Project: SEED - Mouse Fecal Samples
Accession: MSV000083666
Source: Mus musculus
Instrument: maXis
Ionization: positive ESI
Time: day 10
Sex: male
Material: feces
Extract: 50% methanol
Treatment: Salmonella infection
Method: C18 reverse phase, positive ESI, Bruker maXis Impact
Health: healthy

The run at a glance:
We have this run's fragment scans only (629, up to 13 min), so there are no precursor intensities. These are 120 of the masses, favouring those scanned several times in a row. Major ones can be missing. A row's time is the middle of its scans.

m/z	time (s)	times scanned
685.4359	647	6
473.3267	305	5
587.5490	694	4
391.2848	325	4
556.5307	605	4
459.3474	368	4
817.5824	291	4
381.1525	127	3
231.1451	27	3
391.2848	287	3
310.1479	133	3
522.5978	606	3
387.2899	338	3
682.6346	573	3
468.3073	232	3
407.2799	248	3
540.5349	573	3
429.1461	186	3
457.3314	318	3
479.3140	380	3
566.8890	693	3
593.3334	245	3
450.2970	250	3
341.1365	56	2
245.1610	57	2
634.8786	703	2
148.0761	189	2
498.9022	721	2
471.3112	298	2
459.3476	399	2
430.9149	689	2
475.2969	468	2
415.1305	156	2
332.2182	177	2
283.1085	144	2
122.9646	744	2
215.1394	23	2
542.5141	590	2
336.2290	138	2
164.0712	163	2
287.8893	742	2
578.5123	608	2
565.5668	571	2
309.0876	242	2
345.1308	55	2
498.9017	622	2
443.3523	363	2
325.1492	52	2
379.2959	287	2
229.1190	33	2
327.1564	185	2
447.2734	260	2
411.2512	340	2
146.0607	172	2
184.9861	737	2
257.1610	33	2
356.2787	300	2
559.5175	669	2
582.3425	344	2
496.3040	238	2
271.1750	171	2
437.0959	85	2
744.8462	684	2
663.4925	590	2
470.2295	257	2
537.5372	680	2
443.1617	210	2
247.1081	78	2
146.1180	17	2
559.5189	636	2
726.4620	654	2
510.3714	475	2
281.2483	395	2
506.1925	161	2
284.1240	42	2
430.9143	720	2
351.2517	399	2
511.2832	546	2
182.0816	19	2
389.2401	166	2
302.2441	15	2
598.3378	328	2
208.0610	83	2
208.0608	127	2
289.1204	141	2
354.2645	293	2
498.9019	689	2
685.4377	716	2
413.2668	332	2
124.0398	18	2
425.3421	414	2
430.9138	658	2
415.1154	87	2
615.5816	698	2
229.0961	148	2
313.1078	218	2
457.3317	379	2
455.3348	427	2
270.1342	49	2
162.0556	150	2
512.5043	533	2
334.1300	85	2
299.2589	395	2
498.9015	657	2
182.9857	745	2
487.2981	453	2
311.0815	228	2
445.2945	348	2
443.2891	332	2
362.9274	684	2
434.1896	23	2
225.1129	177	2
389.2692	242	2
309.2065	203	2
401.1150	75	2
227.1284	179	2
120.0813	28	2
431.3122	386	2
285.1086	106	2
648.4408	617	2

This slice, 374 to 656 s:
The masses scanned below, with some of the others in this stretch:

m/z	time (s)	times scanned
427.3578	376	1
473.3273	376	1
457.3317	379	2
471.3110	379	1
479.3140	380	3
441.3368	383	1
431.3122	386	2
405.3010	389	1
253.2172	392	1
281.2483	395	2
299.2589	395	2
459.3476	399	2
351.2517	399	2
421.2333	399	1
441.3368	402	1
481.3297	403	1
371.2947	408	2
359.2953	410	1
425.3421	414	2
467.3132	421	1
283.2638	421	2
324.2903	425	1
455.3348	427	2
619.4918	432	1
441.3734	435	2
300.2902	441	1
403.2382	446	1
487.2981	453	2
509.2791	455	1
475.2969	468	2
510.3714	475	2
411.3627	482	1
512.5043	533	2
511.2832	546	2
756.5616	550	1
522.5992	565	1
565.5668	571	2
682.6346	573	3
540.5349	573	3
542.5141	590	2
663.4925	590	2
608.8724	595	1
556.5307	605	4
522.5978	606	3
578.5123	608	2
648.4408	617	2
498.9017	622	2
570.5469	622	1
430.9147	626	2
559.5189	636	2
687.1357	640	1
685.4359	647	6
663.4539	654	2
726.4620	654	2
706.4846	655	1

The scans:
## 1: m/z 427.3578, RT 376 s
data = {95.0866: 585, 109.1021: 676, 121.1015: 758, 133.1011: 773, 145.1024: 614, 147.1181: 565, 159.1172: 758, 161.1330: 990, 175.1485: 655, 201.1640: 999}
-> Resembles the [M+H]+ spectrum of 3-Hydroxy-11-ursen-28,13-olide (CC1CCC23CCC4(C)C5(C)CCC6C(C)(C)C(O)CCC6(C)C5C=CC4(OC2=O)C3C1C, m/z 455.3520); the precursor differs by -CO. Ion C29H47O2+, neutral C29H46O2. The scaffold is a hypothesis.
Annotated peaks:
- 95.0866 C7H11+
- 109.1021 C8H13+
- 121.1015 C9H13+
- 133.1011 C10H13+
- 145.1024 C11H13+
- 147.1181 C11H15+
- 159.1172 C12H15+
- 161.1330 C12H17+
- 175.1485 C13H19+
- 201.1640 C15H21+

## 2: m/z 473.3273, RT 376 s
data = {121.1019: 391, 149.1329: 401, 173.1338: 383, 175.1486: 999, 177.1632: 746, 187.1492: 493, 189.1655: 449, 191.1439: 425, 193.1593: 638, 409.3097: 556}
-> Likely formula C29H44O5 ([M+H]+, ion C29H45O5+). (p = 0.95). Class: Prenol lipids.
Annotated peaks:
- 121.1019 C9H13+
- 149.1329 C11H17+
- 173.1338 C13H17+
- 175.1486 C13H19+
- 187.1492 C14H19+
- 191.1439 C13H19O+
- 193.1593 C13H21O+
- 409.3097 C28H41O2+ (CH2O2 + H2O lost)

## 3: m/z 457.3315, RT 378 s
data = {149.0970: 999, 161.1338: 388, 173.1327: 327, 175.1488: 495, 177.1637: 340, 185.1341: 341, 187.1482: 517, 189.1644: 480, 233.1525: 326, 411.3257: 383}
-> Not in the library, but it fragments like Betulonic acid (C=C(C)C1CCC2(C(=O)O)CCC3(C)C(CCC4C5(C)CCC(=O)C(C)(C)C5CCC43C)C12) offset by +1.9793 = +O -CH2. Formula C29H44O4, [M+H]+. The link is tentative.
Annotated peaks:
- 149.0970 C10H13O+
- 161.1338 C12H17+
- 173.1327 C13H17+
- 175.1488 C13H19+
- 177.1637 C13H21+
- 185.1341 C14H17+
- 187.1482 C14H19+
- 189.1644 C14H21+
- 411.3257 C28H43O2+ (CH2O2 lost)

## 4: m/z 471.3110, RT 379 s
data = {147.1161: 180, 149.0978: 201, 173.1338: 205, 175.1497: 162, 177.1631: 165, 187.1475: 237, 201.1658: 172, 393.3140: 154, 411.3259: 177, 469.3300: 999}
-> Low-mass fragments fit 173.1338 C13H17+.

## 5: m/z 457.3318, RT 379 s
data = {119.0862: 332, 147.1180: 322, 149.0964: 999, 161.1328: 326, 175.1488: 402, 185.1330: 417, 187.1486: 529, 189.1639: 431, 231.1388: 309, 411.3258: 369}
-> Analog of Betulonic acid (C=C(C)C1CCC2(C(=O)O)CCC3(C)C(CCC4C5(C)CCC(=O)C(C)(C)C5CCC43C)C12); mass difference +1.9793, +O -CH2. Formula C29H44O4, [M+H]+. The scaffold is a hypothesis.
Annotated peaks:
- 119.0862 C9H11+
- 147.1180 C11H15+
- 149.0964 C10H13O+
- 161.1328 C12H17+
- 175.1488 C13H19+
- 185.1330 C14H17+
- 187.1486 C14H19+
- 189.1639 C14H21+
- 411.3258 C28H43O2+ (CH2O2 lost)

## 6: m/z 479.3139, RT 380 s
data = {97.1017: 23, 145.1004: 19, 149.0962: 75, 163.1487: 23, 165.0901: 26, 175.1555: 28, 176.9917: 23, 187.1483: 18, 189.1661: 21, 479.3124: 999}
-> Appears at about the same time as scan 3, and together they fit one molecule, C29H44O4, as [M+H]+ there and [M+Na]+ here. That would make the ion C29H44NaO4+.
Annotated peaks:
- 97.1017 C7H13+
- 149.0962 C10H13O+
- 163.1487 C12H19+
- 165.0901 C8H14NaO2+
- 187.1483 C14H19+
- 479.3124 C29H44NaO4+ (precursor)

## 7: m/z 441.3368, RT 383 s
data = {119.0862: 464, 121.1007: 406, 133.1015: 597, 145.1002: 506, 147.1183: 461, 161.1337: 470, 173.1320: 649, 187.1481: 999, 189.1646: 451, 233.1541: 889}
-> Ion formula C29H45O3+; adduct and structure open. (p = 1.00).
Annotated peaks:
- 119.0862 C9H11+
- 121.1007 C9H13+
- 133.1015 C10H13+
- 147.1183 C11H15+
- 161.1337 C12H17+
- 187.1481 C14H19+
- 189.1646 C14H21+
- 233.1541 C15H21O2+

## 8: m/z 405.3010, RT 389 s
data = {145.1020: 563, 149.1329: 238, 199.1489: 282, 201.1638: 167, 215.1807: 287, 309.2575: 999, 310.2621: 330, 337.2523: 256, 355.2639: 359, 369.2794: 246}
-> Neutral formula C25H40O4 ([M+H]+); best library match methyl (3alpha)-3-hydroxy-12-oxocholan-24-oate, SMILES COC(=O)CCC(C)C1CCC2C3CCC4CC(O)CCC4(C)C3CC(=O)C12C.
Annotated peaks:
- 145.1020 C11H13+
- 149.1329 C11H17+
- 199.1489 C15H19+
- 201.1638 C15H21+
- 215.1807 C16H23+
- 309.2575 C23H33+
- 337.2523 C24H33O+
- 355.2639 C24H35O2+
- 369.2794 C25H37O2+ (2 H2O lost)

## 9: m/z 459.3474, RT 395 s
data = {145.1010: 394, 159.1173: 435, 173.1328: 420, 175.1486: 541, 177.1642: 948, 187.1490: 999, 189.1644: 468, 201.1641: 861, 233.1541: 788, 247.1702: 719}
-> Likely formula C29H46O4 ([M+H]+, ion C29H47O4+). (p = 0.99). Class: Prenol lipids.
Annotated peaks:
- 145.1010 C11H13+
- 159.1173 C12H15+
- 173.1328 C13H17+
- 175.1486 C13H19+
- 177.1642 C13H21+
- 187.1490 C14H19+
- 189.1644 C14H21+
- 201.1641 C15H21+
- 233.1541 C15H21O2+
- 247.1702 C16H23O2+

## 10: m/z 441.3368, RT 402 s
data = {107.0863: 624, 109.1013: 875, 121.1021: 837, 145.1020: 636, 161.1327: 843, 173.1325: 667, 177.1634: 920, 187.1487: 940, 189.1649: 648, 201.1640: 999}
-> Elutes with scan 9, and together they fit one molecule, C29H46O4, as [M+H]+ there and [M+H-H2O]+ here. That would make the ion C29H45O3+.
Annotated peaks:
- 107.0863 C8H11+
- 109.1013 C8H13+
- 121.1021 C9H13+
- 145.1020 C11H13+
- 161.1327 C12H17+
- 173.1325 C13H17+
- 177.1634 C13H21+
- 187.1487 C14H19+
- 189.1649 C14H21+
- 201.1640 C15H21+

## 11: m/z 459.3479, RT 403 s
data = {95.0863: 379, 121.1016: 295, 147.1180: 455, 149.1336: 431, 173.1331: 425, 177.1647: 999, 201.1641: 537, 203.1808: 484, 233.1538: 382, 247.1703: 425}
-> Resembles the [M+H-H2O]+ spectrum of Obeticholic acid (CCC1C(O)C2C3CCC(C(C)CCC(=O)O)C3(C)CCC2C2(C)CCC(O)CC12, m/z 403.3207); the precursor differs by +C3H4O. Ion formula C29H47O4+. Treat the relationship as a lead only.
Annotated peaks:
- 95.0863 C7H11+
- 121.1016 C9H13+
- 147.1180 C11H15+
- 149.1336 C11H17+
- 173.1331 C13H17+
- 177.1647 C13H21+
- 201.1641 C15H21+
- 203.1808 C15H23+
- 233.1538 C15H21O2+

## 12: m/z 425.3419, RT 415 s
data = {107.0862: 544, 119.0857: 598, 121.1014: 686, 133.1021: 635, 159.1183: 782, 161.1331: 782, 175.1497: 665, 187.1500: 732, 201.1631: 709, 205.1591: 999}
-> Ion formula C29H45O2+; adduct and structure open. (p = 1.00).
Annotated peaks:
- 107.0862 C8H11+
- 119.0857 C9H11+
- 121.1014 C9H13+
- 133.1021 C10H13+
- 159.1183 C12H15+
- 161.1331 C12H17+
- 175.1497 C13H19+
- 205.1591 C14H21O+

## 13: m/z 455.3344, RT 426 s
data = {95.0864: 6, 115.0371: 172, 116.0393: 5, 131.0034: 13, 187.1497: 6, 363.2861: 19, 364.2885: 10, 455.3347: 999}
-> Likely formula C24H48O6 ([M+Na]+, ion C24H48NaO6+). (p = 0.99).
Annotated peaks:
- 115.0371 C3H8NaO3+
- 455.3347 C24H48NaO6+ (precursor)

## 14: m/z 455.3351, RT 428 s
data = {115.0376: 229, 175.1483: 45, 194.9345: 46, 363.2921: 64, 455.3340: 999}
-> Ion formula C24H48NaO6+; adduct and structure open. (p = 0.93).
Annotated peaks:
- 115.0376 C3H8NaO3+
- 175.1483 C13H19+
- 363.2921 C23H39O3+
- 455.3340 C24H48NaO6+ (precursor)

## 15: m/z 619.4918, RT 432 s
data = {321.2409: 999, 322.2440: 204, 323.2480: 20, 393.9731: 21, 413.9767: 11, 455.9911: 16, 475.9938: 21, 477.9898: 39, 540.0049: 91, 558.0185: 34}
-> Ion formula C36H68NaO6+; adduct and structure open. (p = 0.90).
Annotated peaks:
- 321.2409 C18H34NaO3+

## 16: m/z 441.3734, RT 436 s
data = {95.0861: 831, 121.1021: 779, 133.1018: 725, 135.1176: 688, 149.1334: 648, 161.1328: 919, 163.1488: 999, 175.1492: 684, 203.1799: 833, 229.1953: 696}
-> C30H48O2, seen as [M+H]+. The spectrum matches Soyaspongenol C, CC1(C)C=CC2(C)CCC3(C)C(=CCC4C5(C)CCC(O)C(C)(CO)C5CCC43C)C2C1 (MSI level 2). Stereochemistry is not determined.
Annotated peaks:
- 95.0861 C7H11+
- 121.1021 C9H13+
- 133.1018 C10H13+
- 135.1176 C10H15+
- 149.1334 C11H17+
- 161.1328 C12H17+
- 163.1488 C12H19+
- 175.1492 C13H19+
- 203.1799 C15H23+
- 229.1953 C17H25+

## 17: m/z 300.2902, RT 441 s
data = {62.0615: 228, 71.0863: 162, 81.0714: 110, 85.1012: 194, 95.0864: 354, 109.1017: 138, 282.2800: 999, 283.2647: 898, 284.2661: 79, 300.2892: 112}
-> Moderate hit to Palmitoylethanolamide, CCCCCCCCCCCCCCCC(=O)NCCO; C18H37NO2 as [M+H]+. The formula is firmer than the structure. Chain, branch and double-bond positions are not determined. Belongs to Organic acids and derivatives / Carboximidic acids and derivatives.
Annotated peaks:
- 71.0863 C5H11+
- 85.1012 C6H13+
- 282.2800 C18H36NO+ (H2O lost)
- 283.2647 C18H35O2+ (NH3 lost)
- 300.2892 C18H38NO2+ (precursor)

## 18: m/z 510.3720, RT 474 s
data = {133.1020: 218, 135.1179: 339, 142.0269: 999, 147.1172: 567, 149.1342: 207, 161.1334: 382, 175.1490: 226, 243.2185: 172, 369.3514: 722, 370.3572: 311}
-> Level 3: C29H52NO4P | [M+H]+ | CC(C)CCCC(C)C1CCC2C3CC=C4CC(OP(=O)(O)OCCN)CCC4(C)C3CCC12C or isomer.
Annotated peaks:
- 133.1020 C10H13+
- 135.1179 C10H15+
- 142.0269 C2H9NO4P+
- 147.1172 C11H15+
- 161.1334 C12H17+
- 175.1490 C13H19+
- 369.3514 C27H45+

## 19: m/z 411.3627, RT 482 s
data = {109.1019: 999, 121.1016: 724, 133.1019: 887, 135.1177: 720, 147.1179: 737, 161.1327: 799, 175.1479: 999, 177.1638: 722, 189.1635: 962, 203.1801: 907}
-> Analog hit: Soyaspongenol C | CC1(C)C=CC2(C)CCC3(C)C(=CCC4C5(C)CCC(O)C(C)(CO)C5CCC43C)C2C1 | [M+H]+ | delta -30.0106 | -CH2O. So [M+H]+ of C29H46O. The formula is firmer than the structure.
Annotated peaks:
- 109.1019 C8H13+
- 121.1016 C9H13+
- 133.1019 C10H13+
- 135.1177 C10H15+
- 147.1179 C11H15+
- 161.1327 C12H17+
- 175.1479 C13H19+
- 177.1638 C13H21+
- 189.1635 C14H21+
- 203.1801 C15H23+

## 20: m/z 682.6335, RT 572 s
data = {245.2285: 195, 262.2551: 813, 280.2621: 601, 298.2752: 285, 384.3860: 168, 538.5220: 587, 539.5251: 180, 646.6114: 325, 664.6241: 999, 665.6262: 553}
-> Likely formula C42H83NO5 ([M+H]+, ion C42H84NO5+). (p = 0.95). Class: Sphingolipids.
Annotated peaks:
- 245.2285 C18H29+
- 262.2551 C18H32N+
- 298.2752 C18H36NO2+
- 384.3860 C24H50NO2+
- 538.5220 C34H68NO3+
- 664.6241 C42H82NO4+ (H2O lost)

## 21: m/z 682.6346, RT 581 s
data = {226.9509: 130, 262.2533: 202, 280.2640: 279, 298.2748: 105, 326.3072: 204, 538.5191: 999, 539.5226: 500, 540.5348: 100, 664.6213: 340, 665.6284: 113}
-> Likely formula C42H83NO5 ([M+H]+, ion C42H84NO5+). (p = 0.98). Class: Sphingolipids.
Annotated peaks:
- 262.2533 C18H32N+
- 280.2640 C18H34NO+
- 298.2748 C18H36NO2+
- 326.3072 C20H40NO2+
- 538.5191 C34H68NO3+
- 540.5348 C34H70NO3+

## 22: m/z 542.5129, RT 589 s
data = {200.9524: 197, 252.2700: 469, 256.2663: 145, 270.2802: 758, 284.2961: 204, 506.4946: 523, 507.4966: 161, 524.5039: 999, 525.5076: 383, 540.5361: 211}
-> Likely formula C33H67NO4 ([M+H]+, ion C33H68NO4+). (p = 0.97). Class: Sphingolipids.
Annotated peaks:
- 252.2700 C17H34N+
- 270.2802 C17H36NO+
- 284.2961 C18H38NO+
- 506.4946 C33H64NO2+ (2 H2O lost)
- 524.5039 C33H66NO3+ (H2O lost)

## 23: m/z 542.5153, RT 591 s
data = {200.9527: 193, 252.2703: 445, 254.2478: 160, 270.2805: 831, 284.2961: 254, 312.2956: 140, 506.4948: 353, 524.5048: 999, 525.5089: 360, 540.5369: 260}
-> Likely formula C33H67NO4 ([M+H]+, ion C33H68NO4+). (p = 0.95). Class: Sphingolipids.
Annotated peaks:
- 252.2703 C17H34N+
- 254.2478 C16H32NO+
- 270.2805 C17H36NO+
- 284.2961 C18H38NO+
- 506.4948 C33H64NO2+ (2 H2O lost)
- 524.5048 C33H66NO3+ (H2O lost)

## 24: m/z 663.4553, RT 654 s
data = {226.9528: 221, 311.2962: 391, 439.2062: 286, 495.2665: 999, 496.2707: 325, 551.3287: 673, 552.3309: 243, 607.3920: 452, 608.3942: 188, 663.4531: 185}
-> Level 2: Tris(2,4-di-tert-butylphenyl)phosphate | C42H63O4P | [M+H]+ | C(C)(C)(C)c1cc(C(C)(C)C)ccc1OP(=O)(Oc1ccc(C(C)(C)C)cc1C(C)(C)C)Oc1ccc(C(C)(C)C)cc1C(C)(C)C Stereochemistry is not determined. Class: Organic acids and derivatives > Organic phosphoric acids and derivatives.
Annotated peaks:
- 439.2062 C26H32O4P+
- 495.2665 C30H40O4P+
- 551.3287 C34H48O4P+
- 607.3920 C38H56O4P+ (C4H8 lost)
- 663.4531 C42H64O4P+ (precursor)

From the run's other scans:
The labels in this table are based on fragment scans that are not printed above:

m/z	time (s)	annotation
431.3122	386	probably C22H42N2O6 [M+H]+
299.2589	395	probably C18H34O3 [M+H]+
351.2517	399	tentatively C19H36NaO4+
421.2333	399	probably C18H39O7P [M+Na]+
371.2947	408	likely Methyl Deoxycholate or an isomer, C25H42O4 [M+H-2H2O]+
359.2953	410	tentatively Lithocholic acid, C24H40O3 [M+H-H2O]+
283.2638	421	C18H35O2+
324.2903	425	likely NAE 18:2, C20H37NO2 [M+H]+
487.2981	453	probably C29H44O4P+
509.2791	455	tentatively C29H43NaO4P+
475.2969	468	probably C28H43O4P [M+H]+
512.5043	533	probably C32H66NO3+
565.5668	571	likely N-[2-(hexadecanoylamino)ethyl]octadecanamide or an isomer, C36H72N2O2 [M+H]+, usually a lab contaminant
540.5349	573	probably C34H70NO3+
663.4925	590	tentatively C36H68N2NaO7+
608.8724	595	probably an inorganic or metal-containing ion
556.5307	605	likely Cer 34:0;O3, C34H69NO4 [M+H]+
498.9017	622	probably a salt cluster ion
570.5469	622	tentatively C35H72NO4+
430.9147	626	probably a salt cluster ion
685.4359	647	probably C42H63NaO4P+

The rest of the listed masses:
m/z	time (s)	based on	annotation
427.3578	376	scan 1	probably C29H46O2 [M+H]+
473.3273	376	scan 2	probably C29H44O5 [M+H]+
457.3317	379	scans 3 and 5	probably C29H44O4 [M+H]+
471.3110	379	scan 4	unknown
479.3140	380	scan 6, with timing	probably [M+Na]+ of the molecule that gives 457.3317 (C29H44O4)
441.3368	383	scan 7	C29H45O3+
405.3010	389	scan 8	putatively methyl (3alpha)-3-hydroxy-12-oxocholan-24-oate, C25H40O4 [M+H]+
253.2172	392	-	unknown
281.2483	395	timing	probably [M+H-H2O]+ of the molecule that gives 299.2589 (C18H34O3)
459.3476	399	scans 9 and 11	probably C29H46O4 [M+H]+
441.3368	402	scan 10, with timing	probably [M+H-H2O]+ of the molecule that gives 459.3476 (C29H46O4)
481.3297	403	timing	probably [M+Na]+ of the molecule that gives 459.3476 (C29H46O4)
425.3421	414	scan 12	C29H45O2+
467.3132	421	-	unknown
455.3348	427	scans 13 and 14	probably C24H48O6 [M+Na]+
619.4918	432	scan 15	C36H68NaO6+
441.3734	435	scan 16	putatively Soyaspongenol C, C30H48O2 [M+H]+
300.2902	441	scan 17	tentatively Palmitoylethanolamide or an isomer, C18H37NO2 [M+H]+
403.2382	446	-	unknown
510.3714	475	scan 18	tentatively CC(C)CCCC(C)C1CCC2C3CC=C4CC(OP(=O)(O)OCCN)CCC4(C)C3CCC12C or an isomer, C29H52NO4P [M+H]+
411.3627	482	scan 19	probably C29H46O [M+H]+
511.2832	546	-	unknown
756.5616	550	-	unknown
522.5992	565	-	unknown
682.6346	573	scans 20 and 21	probably C42H83NO5 [M+H]+
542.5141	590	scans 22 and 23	probably C33H67NO4 [M+H]+
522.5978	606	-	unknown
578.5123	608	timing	probably [M+Na]+ of the molecule that gives 556.5307 (likely Cer 34:0;O3)
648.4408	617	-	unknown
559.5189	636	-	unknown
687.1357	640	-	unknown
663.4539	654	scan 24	putatively Tris(2,4-di-tert-butylphenyl)phosphate, C42H63O4P [M+H]+, usually a lab contaminant
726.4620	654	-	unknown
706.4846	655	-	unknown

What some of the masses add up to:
- At 379 s, 2 masses probably come from one molecule, C29H44O4: 457.3317 [M+H]+ and 479.3140 [M+Na]+.
- At 395 s, 2 masses probably come from one molecule, C18H34O3: 299.2589 [M+H]+ and 281.2483 [M+H-H2O]+.
- At 399 s, 3 masses probably come from one molecule, C29H46O4: 459.3476 [M+H]+, 481.3297 [M+Na]+ and 441.3368 [M+H-H2O]+.
- At 605 s, 2 masses probably come from one molecule, likely Cer 34:0;O3 (C34H69NO4): 556.5307 [M+H]+ and 578.5123 [M+Na]+.